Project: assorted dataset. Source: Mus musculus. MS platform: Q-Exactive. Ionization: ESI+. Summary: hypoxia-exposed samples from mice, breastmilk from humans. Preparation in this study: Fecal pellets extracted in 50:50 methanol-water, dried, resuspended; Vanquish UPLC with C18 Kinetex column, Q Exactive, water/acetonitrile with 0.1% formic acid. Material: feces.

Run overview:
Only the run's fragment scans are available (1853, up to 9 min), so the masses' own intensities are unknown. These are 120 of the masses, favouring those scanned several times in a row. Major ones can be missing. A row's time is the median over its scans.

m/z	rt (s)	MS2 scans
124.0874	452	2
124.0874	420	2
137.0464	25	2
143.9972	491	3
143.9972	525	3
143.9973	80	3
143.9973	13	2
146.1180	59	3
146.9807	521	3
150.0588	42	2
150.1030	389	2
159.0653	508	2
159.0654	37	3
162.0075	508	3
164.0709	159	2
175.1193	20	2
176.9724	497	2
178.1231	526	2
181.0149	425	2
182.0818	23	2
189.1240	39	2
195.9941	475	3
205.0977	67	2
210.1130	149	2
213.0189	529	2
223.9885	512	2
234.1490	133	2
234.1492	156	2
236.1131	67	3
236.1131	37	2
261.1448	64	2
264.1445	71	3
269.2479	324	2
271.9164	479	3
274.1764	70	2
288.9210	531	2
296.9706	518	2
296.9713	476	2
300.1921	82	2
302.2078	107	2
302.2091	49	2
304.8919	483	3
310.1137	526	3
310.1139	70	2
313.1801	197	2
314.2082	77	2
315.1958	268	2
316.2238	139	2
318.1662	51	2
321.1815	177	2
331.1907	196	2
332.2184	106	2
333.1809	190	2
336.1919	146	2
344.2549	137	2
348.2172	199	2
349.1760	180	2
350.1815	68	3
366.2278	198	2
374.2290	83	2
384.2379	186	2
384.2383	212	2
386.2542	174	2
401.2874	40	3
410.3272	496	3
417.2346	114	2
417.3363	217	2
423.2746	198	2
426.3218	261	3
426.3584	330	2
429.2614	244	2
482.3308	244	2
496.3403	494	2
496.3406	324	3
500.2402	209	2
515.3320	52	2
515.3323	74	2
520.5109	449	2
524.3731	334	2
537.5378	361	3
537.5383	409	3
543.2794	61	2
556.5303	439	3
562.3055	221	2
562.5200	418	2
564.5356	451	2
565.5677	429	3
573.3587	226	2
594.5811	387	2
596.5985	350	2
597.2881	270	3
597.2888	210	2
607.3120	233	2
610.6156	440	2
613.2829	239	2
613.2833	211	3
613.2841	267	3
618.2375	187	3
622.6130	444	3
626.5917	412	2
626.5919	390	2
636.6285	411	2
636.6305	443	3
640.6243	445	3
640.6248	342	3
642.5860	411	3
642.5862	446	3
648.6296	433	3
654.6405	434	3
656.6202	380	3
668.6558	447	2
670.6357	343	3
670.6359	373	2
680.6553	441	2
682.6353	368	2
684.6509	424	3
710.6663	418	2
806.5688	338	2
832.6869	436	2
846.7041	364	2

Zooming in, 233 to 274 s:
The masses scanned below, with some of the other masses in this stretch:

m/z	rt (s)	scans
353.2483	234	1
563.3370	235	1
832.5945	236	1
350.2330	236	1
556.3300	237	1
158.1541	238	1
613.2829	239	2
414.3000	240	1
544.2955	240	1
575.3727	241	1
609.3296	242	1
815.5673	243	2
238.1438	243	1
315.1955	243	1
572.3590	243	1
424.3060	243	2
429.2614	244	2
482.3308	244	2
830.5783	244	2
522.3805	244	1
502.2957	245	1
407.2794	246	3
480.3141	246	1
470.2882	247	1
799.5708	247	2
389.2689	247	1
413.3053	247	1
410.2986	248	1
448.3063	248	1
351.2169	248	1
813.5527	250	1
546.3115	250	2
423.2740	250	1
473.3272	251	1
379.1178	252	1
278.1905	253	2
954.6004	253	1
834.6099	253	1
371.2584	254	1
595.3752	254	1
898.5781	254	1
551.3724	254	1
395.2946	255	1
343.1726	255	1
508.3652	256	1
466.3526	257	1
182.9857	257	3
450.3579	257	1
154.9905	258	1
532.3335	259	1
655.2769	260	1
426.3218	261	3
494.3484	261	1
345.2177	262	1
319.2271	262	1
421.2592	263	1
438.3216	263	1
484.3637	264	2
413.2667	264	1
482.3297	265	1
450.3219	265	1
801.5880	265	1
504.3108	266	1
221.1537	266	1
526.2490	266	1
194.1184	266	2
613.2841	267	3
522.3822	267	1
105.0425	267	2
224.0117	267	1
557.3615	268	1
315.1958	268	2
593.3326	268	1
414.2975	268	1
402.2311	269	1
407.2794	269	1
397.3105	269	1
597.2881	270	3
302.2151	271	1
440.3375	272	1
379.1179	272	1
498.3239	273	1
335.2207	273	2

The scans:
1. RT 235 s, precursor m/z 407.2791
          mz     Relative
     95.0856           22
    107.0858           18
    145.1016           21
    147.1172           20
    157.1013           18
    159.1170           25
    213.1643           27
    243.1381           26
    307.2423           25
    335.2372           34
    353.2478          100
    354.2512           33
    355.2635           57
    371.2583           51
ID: Formula C24H38O5, ion [M+H]+. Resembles 3-alpha-7-beta-12-keto (CC(CCC(=O)O)C1CCC2C3C(O)CC4CC(O)CCC4(C)C3CC(=O)C12C) but not peak for peak; possibly an isomer. Class: Steroids and steroid derivatives.
Assigned peaks: 371.2583 = C24H35O3+ (loss of 2 H2O) | 353.2478 = C24H33O2+ (loss of 3 H2O) | 335.2372 = C24H31O+ | 307.2423 = C23H31+ | 213.1643 = C16H21+ | 159.1170 = C12H15+ | 157.1013 = C12H13+ | 147.1172 = C11H15+ | 145.1016 = C11H13+ | 107.0858 = C8H11+ | 95.0856 = C7H11+

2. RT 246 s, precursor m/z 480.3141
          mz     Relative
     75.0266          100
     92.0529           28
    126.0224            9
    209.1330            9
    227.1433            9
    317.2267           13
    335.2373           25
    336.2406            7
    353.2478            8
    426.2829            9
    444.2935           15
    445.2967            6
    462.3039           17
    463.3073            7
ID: Ion C27H46NO4S+, likely [M+H]+ of C27H45NO4S; structure open. Likely class: Steroids and steroid derivatives.
Assigned peaks: 462.3039 = C27H44NO3S+ (loss of H2O) | 444.2935 = C27H42NO2S+ (loss of 2 H2O) | 426.2829 = C27H40NOS+ (loss of 3 H2O) | 353.2478 = C24H33O2+ | 335.2373 = C24H31O+ | 317.2267 = C24H29+ | 227.1433 = C16H19O+ | 209.1330 = C16H17+ | 126.0224 = C2H8NO3S+ | 92.0529 = C3H10NS+ | 75.0266 = C3H7S+
Possible structures for C27H45NO4S [M+H]+ (probability): CSCCNC(=O)CCC(C)C1CCC2C3C(O)CC4CC(O)CCC4(C)C3CC(=O)C12C (in silico) 0.14 | something else 0.86

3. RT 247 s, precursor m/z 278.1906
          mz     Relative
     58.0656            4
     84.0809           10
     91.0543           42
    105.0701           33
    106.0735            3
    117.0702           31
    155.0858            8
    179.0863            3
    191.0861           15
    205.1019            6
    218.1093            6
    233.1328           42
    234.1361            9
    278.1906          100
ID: Level 2: Amitriptyline | C20H23N | [M+H]+ | CN(C)CCC=C1c2ccccc2CCc2ccccc21. Compound class: Dibenzocycloheptenes.
Assigned peaks: 278.1906 = C20H24N+ (precursor) | 233.1328 = C18H17+ (loss of C2H7N) | 218.1093 = C17H14+• | 205.1019 = C16H13+ from *C=C1c2ccccc2CCc2ccccc21 | 191.0861 = C15H11+ (loss of C5H13N) | 179.0863 = C14H11+ (loss of C6H13N) | 155.0858 = C12H11+ | 117.0702 = C9H9+ | 105.0701 = C8H9+ | 91.0543 = C7H7+ benzyl/tropylium | 84.0809 = C5H10N+ | 58.0656 = C3H8N+ dimethyliminium

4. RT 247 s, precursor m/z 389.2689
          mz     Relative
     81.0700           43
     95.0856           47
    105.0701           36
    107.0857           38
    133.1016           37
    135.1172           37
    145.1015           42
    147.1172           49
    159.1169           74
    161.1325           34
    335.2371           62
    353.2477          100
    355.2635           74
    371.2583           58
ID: This mass peaks at the same time as that of scan 1, and the two masses fit one molecule, C24H38O5, as [M+H]+ there and [M+H-H2O]+ here. The ion is then C24H37O4+.
Assigned peaks: 371.2583 = C24H35O3+ (loss of H2O) | 353.2477 = C24H33O2+ (loss of 2 H2O) | 335.2371 = C24H31O+ (loss of 3 H2O) | 161.1325 = C12H17+ | 159.1169 = C12H15+ | 147.1172 = C11H15+ | 145.1015 = C11H13+ | 135.1172 = C10H15+ | 133.1016 = C10H13+ | 107.0857 = C8H11+ | 105.0701 = C8H9+ | 95.0856 = C7H11+ | 81.0700 = C6H9+

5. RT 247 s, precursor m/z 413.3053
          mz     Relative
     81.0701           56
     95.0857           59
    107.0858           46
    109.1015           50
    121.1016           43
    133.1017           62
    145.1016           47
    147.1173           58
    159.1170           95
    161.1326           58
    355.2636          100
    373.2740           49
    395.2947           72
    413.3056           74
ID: Ion formula C27H41O3+; adduct and structure open. Likely class: Steroids and steroid derivatives.
Assigned peaks: 413.3056 = C27H41O3+ (precursor) | 395.2947 = C27H39O2+ (loss of H2O) | 373.2740 = C24H37O3+ (loss of C3H4) | 355.2636 = C24H35O2+ (loss of C3H6O) | 161.1326 = C12H17+ | 159.1170 = C12H15+ | 147.1173 = C11H15+ | 145.1016 = C11H13+ | 133.1017 = C10H13+ | 121.1016 = C9H13+ | 109.1015 = C8H13+ | 107.0858 = C8H11+ | 95.0857 = C7H11+ | 81.0701 = C6H9+

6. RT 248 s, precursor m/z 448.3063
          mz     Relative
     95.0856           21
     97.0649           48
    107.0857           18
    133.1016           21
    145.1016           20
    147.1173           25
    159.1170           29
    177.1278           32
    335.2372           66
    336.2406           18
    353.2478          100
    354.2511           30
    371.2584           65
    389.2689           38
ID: Ion C26H42NO5+, likely [M+NH4]+ of C26H38O5; structure open. Likely class: Steroids and steroid derivatives.
Assigned peaks: 389.2689 = C24H37O4+ (loss of C2H5NO) | 371.2584 = C24H35O3+ (loss of C2H7NO2) | 353.2478 = C24H33O2+ | 335.2372 = C24H31O+ | 177.1278 = C12H17O+ | 159.1170 = C12H15+ | 147.1173 = C11H15+ | 145.1016 = C11H13+ | 133.1016 = C10H13+ | 107.0857 = C8H11+ | 97.0649 = C6H9O+ | 95.0856 = C7H11+

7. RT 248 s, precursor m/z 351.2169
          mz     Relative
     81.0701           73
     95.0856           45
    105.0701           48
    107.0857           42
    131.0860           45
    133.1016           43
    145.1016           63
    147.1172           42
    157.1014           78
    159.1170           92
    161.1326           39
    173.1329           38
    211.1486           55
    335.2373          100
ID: Best ion formula, uncertain: C20H31O5+.
Assigned peaks: 173.1329 = C13H17+ | 161.1326 = C12H17+ | 159.1170 = C12H15+ | 157.1014 = C12H13+ | 147.1172 = C11H15+ | 145.1016 = C11H13+ | 133.1016 = C10H13+ | 131.0860 = C10H11+ | 107.0857 = C8H11+ | 105.0701 = C8H9+ | 95.0856 = C7H11+ | 81.0701 = C6H9+

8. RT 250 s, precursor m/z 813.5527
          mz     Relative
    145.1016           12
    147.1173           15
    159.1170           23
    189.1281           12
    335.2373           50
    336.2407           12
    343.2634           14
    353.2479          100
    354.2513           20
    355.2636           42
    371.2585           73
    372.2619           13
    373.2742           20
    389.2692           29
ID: This mass peaks at the same time as that of scan 1, and together they fit one molecule, C24H38O5, as [M+H]+ there and [2M+H]+ here. The ion is then C48H77O10+.
Assigned peaks: 389.2692 = C24H37O4+ | 373.2742 = C24H37O3+ | 371.2585 = C24H35O3+ | 355.2636 = C24H35O2+ | 353.2479 = C24H33O2+ | 343.2634 = C23H35O2+ | 335.2373 = C24H31O+ | 189.1281 = C13H17O+ | 159.1170 = C12H15+ | 147.1173 = C11H15+ | 145.1016 = C11H13+
Possible structures for C24H38O5 [2M+H]+ (probability): CC(CCC(=O)O)C1CCC2C3C(O)C(=O)C4CC(O)CCC4(C)C3CCC12C 0.14 | something else 0.86

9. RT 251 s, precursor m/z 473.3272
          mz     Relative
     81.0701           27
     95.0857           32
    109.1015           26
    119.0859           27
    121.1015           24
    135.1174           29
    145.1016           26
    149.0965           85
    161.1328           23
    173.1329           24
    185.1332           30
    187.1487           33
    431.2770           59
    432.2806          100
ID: Ion C29H45O5+, likely [M+H]+ of C29H44O5; structure open.
Assigned peaks: 187.1487 = C14H19+ | 185.1332 = C14H17+ | 173.1329 = C13H17+ | 161.1328 = C12H17+ | 149.0965 = C10H13O+ | 145.1016 = C11H13+ | 135.1174 = C10H15+ | 121.1015 = C9H13+ | 119.0859 = C9H11+ | 109.1015 = C8H13+ | 95.0857 = C7H11+ | 81.0701 = C6H9+

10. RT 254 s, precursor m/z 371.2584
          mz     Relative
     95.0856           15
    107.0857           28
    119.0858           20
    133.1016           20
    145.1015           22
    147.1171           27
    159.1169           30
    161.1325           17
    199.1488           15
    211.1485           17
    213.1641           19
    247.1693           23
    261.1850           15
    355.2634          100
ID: Ion formula C24H35O3+; adduct and structure open. Likely class: Steroids and steroid derivatives.
Assigned peaks: 261.1850 = C17H25O2+ | 247.1693 = C16H23O2+ | 213.1641 = C16H21+ | 211.1485 = C16H19+ | 199.1488 = C15H19+ | 161.1325 = C12H17+ | 159.1169 = C12H15+ | 147.1171 = C11H15+ | 145.1015 = C11H13+ | 133.1016 = C10H13+ | 119.0858 = C9H11+ | 107.0857 = C8H11+ | 95.0856 = C7H11+

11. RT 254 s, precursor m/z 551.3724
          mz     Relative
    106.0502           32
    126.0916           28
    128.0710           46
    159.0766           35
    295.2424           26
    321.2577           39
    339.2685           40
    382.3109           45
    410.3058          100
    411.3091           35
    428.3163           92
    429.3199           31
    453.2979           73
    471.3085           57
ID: Best ion formula, uncertain: C27H55N2O7S+. Another ion of the same compound would help confirm this.
Assigned peaks: 382.3109 = C26H40NO+ | 339.2685 = C24H35O+ | 321.2577 = C16H37N2O2S+ | 295.2424 = C22H31+ | 159.0766 = C6H11N2O3+ | 128.0710 = C6H10NO2+ | 126.0916 = C7H12NO+ | 106.0502 = C3H8NO3+

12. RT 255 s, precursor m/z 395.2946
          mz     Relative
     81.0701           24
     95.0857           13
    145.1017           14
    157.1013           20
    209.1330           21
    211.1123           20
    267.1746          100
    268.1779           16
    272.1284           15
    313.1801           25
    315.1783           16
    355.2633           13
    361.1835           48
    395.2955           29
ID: Best ion formula, uncertain: C27H39O2+. Another ion of the same compound would help confirm this.
Assigned peaks: 395.2955 = C27H39O2+ (precursor) | 355.2633 = C24H35O2+ (loss of C3H4) | 267.1746 = C19H23O+ | 211.1123 = C15H15O+ | 209.1330 = C16H17+ | 157.1013 = C12H13+ | 145.1017 = C11H13+ | 95.0857 = C7H11+ | 81.0701 = C6H9+

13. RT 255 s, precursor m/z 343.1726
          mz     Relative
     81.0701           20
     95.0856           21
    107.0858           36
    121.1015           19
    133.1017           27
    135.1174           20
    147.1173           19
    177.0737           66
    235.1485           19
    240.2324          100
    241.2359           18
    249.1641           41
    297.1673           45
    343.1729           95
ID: Best ion formula, uncertain: C21H27O2S+.
Assigned peaks: 343.1729 = C21H27O2S+ (precursor) | 297.1673 = C20H25S+ (loss of CH2O2) | 249.1641 = C19H21+ (loss of C2H6O2S) | 235.1485 = C18H19+ | 177.0737 = C11H13S+ | 147.1173 = C11H15+ | 135.1174 = C10H15+ | 133.1017 = C10H13+ | 121.1015 = C9H13+ | 107.0858 = C8H11+ | 95.0856 = C7H11+ | 81.0701 = C6H9+

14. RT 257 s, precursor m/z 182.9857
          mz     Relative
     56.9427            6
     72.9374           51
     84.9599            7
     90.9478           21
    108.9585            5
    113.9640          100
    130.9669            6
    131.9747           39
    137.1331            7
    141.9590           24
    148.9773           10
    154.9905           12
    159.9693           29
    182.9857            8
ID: Reads as inorganic or metal-containing ion.

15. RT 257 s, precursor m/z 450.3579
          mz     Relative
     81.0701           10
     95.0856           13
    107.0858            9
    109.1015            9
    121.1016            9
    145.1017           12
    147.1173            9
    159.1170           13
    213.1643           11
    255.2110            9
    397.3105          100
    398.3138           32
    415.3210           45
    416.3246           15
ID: Ion C27H48NO4+, likely [M+NH4]+ of C27H44O4; structure open. Likely class: Steroids and steroid derivatives.
Assigned peaks: 415.3210 = C27H43O3+ (loss of H2O + NH3) | 397.3105 = C27H41O2+ (loss of 2 H2O + NH3) | 213.1643 = C16H21+ | 159.1170 = C12H15+ | 147.1173 = C11H15+ | 145.1017 = C11H13+ | 121.1016 = C9H13+ | 109.1015 = C8H13+ | 107.0858 = C8H11+ | 95.0856 = C7H11+ | 81.0701 = C6H9+
Possible structures for C27H44O4 [M+NH4]+ (probability): 3beta,7alpha-Dihydroxy-5-cholestenoate, CC(CCCC(C)C1CCC2C3C(O)C=C4CC(O)CCC4(C)C3CCC12C)C(=O)O 0.17 | CC(CCCC(C)C1CCC2C3=CCC4CC(O)CCC4(C)C3CC(O)C21C)C(=O)O (in silico) 0.03 | something else 0.80

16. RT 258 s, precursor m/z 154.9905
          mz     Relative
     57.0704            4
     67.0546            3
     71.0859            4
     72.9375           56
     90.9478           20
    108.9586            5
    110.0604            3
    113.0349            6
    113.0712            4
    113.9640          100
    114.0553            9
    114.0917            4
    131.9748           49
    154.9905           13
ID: Reads as inorganic or metal-containing ion.

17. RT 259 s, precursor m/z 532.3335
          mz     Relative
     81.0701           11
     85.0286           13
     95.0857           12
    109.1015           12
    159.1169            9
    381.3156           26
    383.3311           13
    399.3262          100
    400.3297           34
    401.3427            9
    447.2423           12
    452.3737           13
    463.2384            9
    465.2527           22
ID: Best ion formula, uncertain: C27H50NO7S+. This scan alone may not settle the call.

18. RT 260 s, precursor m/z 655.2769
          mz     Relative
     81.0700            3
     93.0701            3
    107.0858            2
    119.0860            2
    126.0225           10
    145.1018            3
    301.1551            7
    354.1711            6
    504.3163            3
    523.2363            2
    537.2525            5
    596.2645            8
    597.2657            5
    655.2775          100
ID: Best ion formula, uncertain: C36H39N4O8+. This scan alone may not settle the call.
Assigned peaks: 655.2775 = C36H39N4O8+ (precursor) | 523.2363 = C31H31N4O4+ | 354.1711 = C21H24NO4+ | 301.1551 = C17H21N2O3+ | 145.1018 = C11H13+ | 119.0860 = C9H11+ | 107.0858 = C8H11+ | 93.0701 = C7H9+ | 81.0700 = C6H9+

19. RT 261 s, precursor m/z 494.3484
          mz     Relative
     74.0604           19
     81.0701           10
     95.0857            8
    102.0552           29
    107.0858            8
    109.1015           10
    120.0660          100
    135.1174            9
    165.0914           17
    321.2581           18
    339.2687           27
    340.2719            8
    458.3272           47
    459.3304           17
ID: Likely Thr-UDCA, CC(O)C(NC(=O)CCC(C)C1CCC2C3C(O)CC4CC(O)CCC4(C)C3CCC12C)C(=O)O or a close isomer (C28H47NO6, [M+H]+). Likely class: Steroids and steroid derivatives.
Assigned peaks: 458.3272 = C28H44NO4+ (loss of 2 H2O) | 165.0914 = C10H13O2+ | 135.1174 = C10H15+ | 120.0660 = C4H10NO3+ | 109.1015 = C8H13+ | 107.0858 = C8H11+ | 102.0552 = C4H8NO2+ | 95.0857 = C7H11+ | 81.0701 = C6H9+ | 74.0604 = C3H8NO+

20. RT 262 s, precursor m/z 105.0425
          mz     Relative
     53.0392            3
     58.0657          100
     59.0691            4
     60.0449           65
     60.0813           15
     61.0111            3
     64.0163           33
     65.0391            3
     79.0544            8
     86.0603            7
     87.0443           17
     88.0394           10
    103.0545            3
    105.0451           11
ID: Ion formula C4H6N2Na+; adduct and structure open. Another ion of the same compound would help confirm this. Some main peaks are unassigned, so the spectrum may be mixed.

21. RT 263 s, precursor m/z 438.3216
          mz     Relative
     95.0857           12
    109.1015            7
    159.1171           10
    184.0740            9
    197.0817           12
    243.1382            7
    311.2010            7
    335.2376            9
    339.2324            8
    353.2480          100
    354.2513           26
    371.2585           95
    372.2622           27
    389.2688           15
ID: Ion C25H44NO5+, likely [M+NH4]+ of C25H40O5; structure open. Likely class: Steroids and steroid derivatives. This scan alone may not settle the call.
Assigned peaks: 389.2688 = C24H37O4+ | 371.2585 = C24H35O3+ | 353.2480 = C24H33O2+ | 339.2324 = C23H31O2+ | 335.2376 = C24H31O+ | 197.0817 = C10H13O4+ | 159.1171 = C12H15+ | 109.1015 = C8H13+ | 95.0857 = C7H11+

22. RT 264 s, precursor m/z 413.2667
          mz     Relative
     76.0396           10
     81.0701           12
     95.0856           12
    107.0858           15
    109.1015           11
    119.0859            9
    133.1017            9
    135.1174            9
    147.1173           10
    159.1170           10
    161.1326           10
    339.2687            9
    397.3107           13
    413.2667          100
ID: Likely 12-Ketolithocholic acid, CC(CCC(=O)O)C1CCC2C3CCC4CC(O)CCC4(C)C3CC(=O)C12C or a close isomer (C24H38O4, [M+Na]+). Likely class: Steroids and steroid derivatives.
Assigned peaks: 413.2667 = C24H38NaO4+ (precursor) | 339.2687 = C24H35O+ | 161.1326 = C12H17+ | 159.1170 = C12H15+ | 147.1173 = C11H15+ | 135.1174 = C10H15+ | 133.1017 = C10H13+ | 119.0859 = C9H11+ | 109.1015 = C8H13+ | 107.0858 = C8H11+ | 95.0856 = C7H11+ | 81.0701 = C6H9+
Possible structures for C24H38O4 [M+Na]+ (probability): 12-Ketolithocholic acid, CC(CCC(=O)O)C1CCC2C3CCC4CC(O)CCC4(C)C3CC(=O)C12C 0.25 | 7alpha-hydroxy-3-oxo-5beta-cholan-24-oate, CC(CCC(=O)O)C1CCC2C3C(O)CC4CC(=O)CCC4(C)C3CCC12C 0.20 | 6beta-Hydroxy-3-oxo-5beta-cholan-24-oic Acid, CC(CCC(=O)O)C1CCC2C3CC(O)C4CC(=O)CCC4(C)C3CCC12C 0.07 | COC(=O)CC(C)C1CCC2C3C(O)CC4CC(=O)CCC4(C)C3CCC12C 0.03 | 3beta-Hydroxy-11-oxo-5beta-cholan-24-oic Acid, CC(CCC(=O)O)C1CCC2C3CCC4CC(O)CCC4(C)C3C(=O)CC12C 0.03 | something else 0.42

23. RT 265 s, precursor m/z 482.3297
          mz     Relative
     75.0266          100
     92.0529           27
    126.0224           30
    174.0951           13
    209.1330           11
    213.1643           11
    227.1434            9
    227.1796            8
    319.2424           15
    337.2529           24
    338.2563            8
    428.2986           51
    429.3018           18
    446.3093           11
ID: Tentatively CSCCNC(=O)CCC(C)C1CCC2C3C(O)CC4CC(O)CCC4(C)C3CC(O)C12C or a related isomer (C27H47NO4S, [M+H]+). Likely class: Steroids and steroid derivatives.
Assigned peaks: 446.3093 = C27H44NO2S+ (loss of 2 H2O) | 428.2986 = C27H42NOS+ (loss of 3 H2O) | 337.2529 = C24H33O+ | 319.2424 = C24H31+ | 227.1796 = C17H23+ | 227.1434 = C16H19O+ | 213.1643 = C16H21+ | 209.1330 = C16H17+ | 174.0951 = C8H16NOS+ | 126.0224 = C2H8NO3S+ | 92.0529 = C3H10NS+ | 75.0266 = C3H7S+
Possible structures for C27H47NO4S [M+H]+ (probability): CSCCNC(=O)CCC(C)C1CCC2C3C(O)CC4CC(O)CCC4(C)C3CC(O)C12C 0.40 | CSCCNC(=O)CCC(C)C1CCC2C3C(O)C(O)C4CC(O)CCC4(C)C3CCC12C 0.13 | something else 0.47

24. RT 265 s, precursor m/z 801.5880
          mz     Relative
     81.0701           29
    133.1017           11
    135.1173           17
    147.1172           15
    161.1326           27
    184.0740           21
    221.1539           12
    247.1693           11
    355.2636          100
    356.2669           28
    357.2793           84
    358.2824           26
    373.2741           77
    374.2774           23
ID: Small ions: 161.1326 C12H17+, 147.1172 C11H15+, 135.1173 C10H15+, 133.1017 C10H13+, 81.0701 C6H9+.

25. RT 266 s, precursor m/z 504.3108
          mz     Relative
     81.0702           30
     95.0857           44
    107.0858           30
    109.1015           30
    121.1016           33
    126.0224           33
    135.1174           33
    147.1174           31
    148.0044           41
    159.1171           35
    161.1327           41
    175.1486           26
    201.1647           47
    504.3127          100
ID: Elutes with scan 23, and the two masses fit one molecule, C27H47NO4S, as [M+H]+ there and [M+Na]+ here. Going by this scan only: Small ions: 161.1327 C12H17+, 159.1171 C12H15+, 147.1174 C11H15+, 135.1174 C10H15+, 121.1016 C9H13+, 109.1015 C8H13+, 107.0858 C8H11+, 95.0857 C7H11+, 81.0702 C6H9+. Formula candidates: C32H42NO4+, score 0.50.

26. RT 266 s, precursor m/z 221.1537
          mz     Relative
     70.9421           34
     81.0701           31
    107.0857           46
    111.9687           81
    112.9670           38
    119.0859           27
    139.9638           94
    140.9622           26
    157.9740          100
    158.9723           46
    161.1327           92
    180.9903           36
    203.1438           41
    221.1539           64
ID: Ion C14H21O2+, likely [M+H]+ of C14H20O2; structure open. Some main peaks are unassigned, so the spectrum may be mixed.

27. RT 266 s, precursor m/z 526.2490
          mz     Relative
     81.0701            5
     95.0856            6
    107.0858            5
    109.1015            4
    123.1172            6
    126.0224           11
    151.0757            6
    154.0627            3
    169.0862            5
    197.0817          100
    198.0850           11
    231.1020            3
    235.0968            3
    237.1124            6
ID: Small ions: 123.1172 C9H15+, 95.0856 C7H11+.

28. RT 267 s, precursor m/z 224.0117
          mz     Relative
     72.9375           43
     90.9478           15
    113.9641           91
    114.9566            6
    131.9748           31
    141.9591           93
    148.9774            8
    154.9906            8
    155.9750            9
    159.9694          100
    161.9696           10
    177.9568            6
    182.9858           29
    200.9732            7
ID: Reads as inorganic or metal-containing ion.

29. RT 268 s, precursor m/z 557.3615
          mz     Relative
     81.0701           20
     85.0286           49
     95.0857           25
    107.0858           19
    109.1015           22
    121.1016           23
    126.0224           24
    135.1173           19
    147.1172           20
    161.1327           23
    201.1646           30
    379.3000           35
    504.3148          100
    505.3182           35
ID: Ion C29H53N2O6S+, likely [M+NH4]+ of C29H49NO6S; structure open. Likely class: Steroids and steroid derivatives.
Assigned peaks: 504.3148 = C29H46NO4S+ (loss of 2 H2O + NH3) | 201.1646 = C15H21+ | 161.1327 = C12H17+ | 147.1172 = C11H15+ | 135.1173 = C10H15+ | 126.0224 = C2H8NO3S+ | 121.1016 = C9H13+ | 109.1015 = C8H13+ | 107.0858 = C8H11+ | 95.0857 = C7H11+ | 85.0286 = C4H5O2+ | 81.0701 = C6H9+

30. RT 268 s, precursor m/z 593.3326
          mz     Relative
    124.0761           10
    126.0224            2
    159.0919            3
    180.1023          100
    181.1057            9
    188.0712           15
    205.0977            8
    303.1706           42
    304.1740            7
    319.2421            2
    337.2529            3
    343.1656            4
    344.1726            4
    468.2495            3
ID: [M+H]+ of C33H44N4O6; best candidate, uncertain: Urobilinogen, CCC1=C(C)C(Cc2[nH]c(Cc3[nH]c(CC4NC(=O)C(C)=C4CC)c(C)c3CCC(=O)O)c(CCC(=O)O)c2C)NC1=O. Likely class: Tetrapyrroles and derivatives.
Assigned peaks: 303.1706 = C17H23N2O3+ | 205.0977 = C11H13N2O2+ | 188.0712 = C11H10NO2+ | 180.1023 = C10H14NO2+ | 124.0761 = C7H10NO+
Possible structures for C33H44N4O6 [M+H]+ (probability): Urobilinogen, CCC1=C(C)C(Cc2[nH]c(Cc3[nH]c(CC4NC(=O)C(C)=C4CC)c(C)c3CCC(=O)O)c(CCC(=O)O)c2C)NC1=O 0.62 | CCC1=C(C)C(Cc2[nH]c(Cc3[nH]c(CC4NC(=O)C(CC)=C4C)c(C)c3CCC(=O)O)c(CCC(=O)O)c2C)NC1=O 0.06 | something else 0.32

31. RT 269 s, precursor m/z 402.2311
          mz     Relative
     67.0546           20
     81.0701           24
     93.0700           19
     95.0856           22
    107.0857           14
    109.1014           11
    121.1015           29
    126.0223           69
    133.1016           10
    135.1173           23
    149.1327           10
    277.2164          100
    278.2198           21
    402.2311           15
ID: A weak lead: FA 18:3;O amide of taurine, C20H35NO5S, [M+H]+.
Assigned peaks: 402.2311 = C20H36NO5S+ (precursor) | 277.2164 = C18H29O2+ | 149.1327 = C11H17+ | 135.1173 = C10H15+ | 133.1016 = C10H13+ | 126.0223 = C2H8NO3S+ | 121.1015 = C9H13+ | 109.1014 = C8H13+ | 107.0857 = C8H11+ | 95.0856 = C7H11+ | 93.0700 = C7H9+ | 81.0701 = C6H9+ | 67.0546 = C5H7+

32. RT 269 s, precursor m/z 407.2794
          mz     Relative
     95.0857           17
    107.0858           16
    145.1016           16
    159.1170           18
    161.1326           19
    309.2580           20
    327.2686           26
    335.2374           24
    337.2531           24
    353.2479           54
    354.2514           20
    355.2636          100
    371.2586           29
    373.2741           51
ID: Ion formula C24H39O5+; adduct and structure open. Likely class: Steroids and steroid derivatives.
Assigned peaks: 371.2586 = C24H35O3+ (loss of 2 H2O) | 353.2479 = C24H33O2+ (loss of 3 H2O) | 335.2374 = C24H31O+ | 327.2686 = C23H35O+ (loss of CH4O4) | 309.2580 = C23H33+ | 161.1326 = C12H17+ | 159.1170 = C12H15+ | 145.1016 = C11H13+ | 107.0858 = C8H11+ | 95.0857 = C7H11+

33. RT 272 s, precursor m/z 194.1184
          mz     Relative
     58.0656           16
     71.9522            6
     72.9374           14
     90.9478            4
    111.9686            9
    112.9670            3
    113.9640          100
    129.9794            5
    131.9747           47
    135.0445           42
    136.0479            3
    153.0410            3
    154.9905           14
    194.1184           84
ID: Best ion formula, uncertain: C11H16NO2+. This scan alone may not settle the call. Some main peaks are unassigned, so the spectrum may be mixed.

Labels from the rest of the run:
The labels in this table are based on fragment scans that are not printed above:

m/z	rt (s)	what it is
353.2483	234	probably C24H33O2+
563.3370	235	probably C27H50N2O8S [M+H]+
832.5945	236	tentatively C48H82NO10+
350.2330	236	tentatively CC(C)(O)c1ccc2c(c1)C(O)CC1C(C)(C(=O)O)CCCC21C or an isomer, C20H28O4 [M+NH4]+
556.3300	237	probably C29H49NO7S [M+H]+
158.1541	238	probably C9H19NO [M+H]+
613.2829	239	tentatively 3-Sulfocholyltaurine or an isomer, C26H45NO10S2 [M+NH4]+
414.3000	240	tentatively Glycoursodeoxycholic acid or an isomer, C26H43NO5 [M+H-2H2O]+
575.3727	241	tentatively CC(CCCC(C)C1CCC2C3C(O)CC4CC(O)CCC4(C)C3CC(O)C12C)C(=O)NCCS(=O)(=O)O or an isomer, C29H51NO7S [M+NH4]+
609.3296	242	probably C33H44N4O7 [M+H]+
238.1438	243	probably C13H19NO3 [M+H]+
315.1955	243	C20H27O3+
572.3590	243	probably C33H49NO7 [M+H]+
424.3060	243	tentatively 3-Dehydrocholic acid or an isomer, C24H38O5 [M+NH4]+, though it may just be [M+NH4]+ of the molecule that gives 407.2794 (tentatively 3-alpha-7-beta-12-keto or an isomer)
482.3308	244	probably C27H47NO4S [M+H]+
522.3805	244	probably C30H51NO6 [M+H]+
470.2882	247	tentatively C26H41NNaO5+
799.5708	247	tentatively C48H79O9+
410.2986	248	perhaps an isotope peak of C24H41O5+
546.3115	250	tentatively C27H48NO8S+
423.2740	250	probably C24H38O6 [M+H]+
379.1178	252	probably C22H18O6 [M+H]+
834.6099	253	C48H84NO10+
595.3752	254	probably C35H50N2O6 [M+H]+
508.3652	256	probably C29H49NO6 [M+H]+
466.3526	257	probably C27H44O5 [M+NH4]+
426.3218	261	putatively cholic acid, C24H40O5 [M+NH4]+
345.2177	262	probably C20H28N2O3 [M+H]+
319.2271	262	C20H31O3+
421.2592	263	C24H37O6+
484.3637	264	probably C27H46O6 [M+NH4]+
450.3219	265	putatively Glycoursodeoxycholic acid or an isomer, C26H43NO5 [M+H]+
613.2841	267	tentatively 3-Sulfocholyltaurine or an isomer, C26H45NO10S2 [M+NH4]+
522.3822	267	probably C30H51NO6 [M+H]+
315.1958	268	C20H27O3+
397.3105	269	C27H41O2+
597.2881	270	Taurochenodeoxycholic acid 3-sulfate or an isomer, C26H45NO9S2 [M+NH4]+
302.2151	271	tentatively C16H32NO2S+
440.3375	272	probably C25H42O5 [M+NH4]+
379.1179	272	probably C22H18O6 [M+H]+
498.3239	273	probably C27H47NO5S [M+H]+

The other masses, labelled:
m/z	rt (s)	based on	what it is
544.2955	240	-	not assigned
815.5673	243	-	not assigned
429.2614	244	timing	probably [M+Na]+ of the molecule that gives 407.2794 (tentatively 3-alpha-7-beta-12-keto or an isomer)
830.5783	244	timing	probably [2M+NH4]+ of the molecule that gives 407.2794 (tentatively 3-alpha-7-beta-12-keto or an isomer)
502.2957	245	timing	probably [M+Na]+ of the molecule that gives 480.3141 (C27H45NO4S)
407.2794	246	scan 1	tentatively 3-alpha-7-beta-12-keto or an isomer, C24H38O5 [M+H]+
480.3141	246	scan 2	probably C27H45NO4S [M+H]+
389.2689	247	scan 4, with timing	probably [M+H-H2O]+ of the molecule that gives 407.2794 (tentatively 3-alpha-7-beta-12-keto or an isomer)
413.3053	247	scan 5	C27H41O3+
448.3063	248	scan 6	probably C26H38O5 [M+NH4]+
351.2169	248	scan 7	tentatively C20H31O5+
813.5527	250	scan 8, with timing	probably [2M+H]+ of the molecule that gives 407.2794 (tentatively 3-alpha-7-beta-12-keto or an isomer)
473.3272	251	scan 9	probably C29H44O5 [M+H]+
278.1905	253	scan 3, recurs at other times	putatively Amitriptyline, C20H23N [M+H]+ (perhaps background, or a peak's tail)
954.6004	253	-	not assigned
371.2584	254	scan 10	C24H35O3+
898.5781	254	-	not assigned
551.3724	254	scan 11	tentatively C27H55N2O7S+
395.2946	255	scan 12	tentatively C27H39O2+
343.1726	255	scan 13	tentatively C21H27O2S+
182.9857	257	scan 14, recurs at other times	probably an inorganic or metal-containing ion (perhaps background, or a peak's tail)
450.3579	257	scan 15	probably C27H44O4 [M+NH4]+
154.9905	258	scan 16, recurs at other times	probably an inorganic or metal-containing ion (perhaps background, or a peak's tail)
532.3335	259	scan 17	tentatively C27H50NO7S+
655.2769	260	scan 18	tentatively C36H39N4O8+
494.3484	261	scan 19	likely Thr-UDCA or an isomer, C28H47NO6 [M+H]+
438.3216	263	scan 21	probably C25H40O5 [M+NH4]+
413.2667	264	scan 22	likely 12-Ketolithocholic acid or an isomer, C24H38O4 [M+Na]+
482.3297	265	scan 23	tentatively CSCCNC(=O)CCC(C)C1CCC2C3C(O)CC4CC(O)CCC4(C)C3CC(O)C12C or an isomer, C27H47NO4S [M+H]+
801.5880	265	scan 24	not assigned
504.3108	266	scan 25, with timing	probably [M+Na]+ of the molecule that gives 482.3297 (C27H47NO4S)
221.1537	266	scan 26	probably C14H20O2 [M+H]+ (the spectrum may be mixed)
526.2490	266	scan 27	not assigned
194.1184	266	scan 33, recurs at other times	tentatively C11H16NO2+ (the spectrum may be mixed) (perhaps background, or a peak's tail)
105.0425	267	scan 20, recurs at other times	probably C4H6N2Na+ (the spectrum may be mixed) (perhaps background, or a peak's tail)
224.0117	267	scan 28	probably an inorganic or metal-containing ion
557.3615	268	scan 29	probably C29H49NO6S [M+NH4]+
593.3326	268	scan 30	tentatively Urobilinogen, C33H44N4O6 [M+H]+
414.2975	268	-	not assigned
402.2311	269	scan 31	tentatively FA 18:3;O amide of taurine, C20H35NO5S [M+H]+
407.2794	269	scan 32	C24H39O5+
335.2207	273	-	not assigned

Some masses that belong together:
- At 246 s, 5 masses probably come from one molecule, tentatively 3-alpha-7-beta-12-keto or an isomer (C24H38O5): 407.2794 [M+H]+, 429.2614 [M+Na]+, 389.2689 [M+H-H2O]+, 813.5527 [2M+H]+ and 830.5783 [2M+NH4]+.
- At 246 s, 2 masses probably come from one molecule, C27H45NO4S: 480.3141 [M+H]+ and 502.2957 [M+Na]+.
- At 265 s, 2 masses probably come from one molecule, tentatively CSCCNC(=O)CCC(C)C1CCC2C3C(O)CC4CC(O)CCC4(C)C3CC(O)C12C or an isomer (C27H47NO4S): 482.3297 [M+H]+ and 504.3108 [M+Na]+.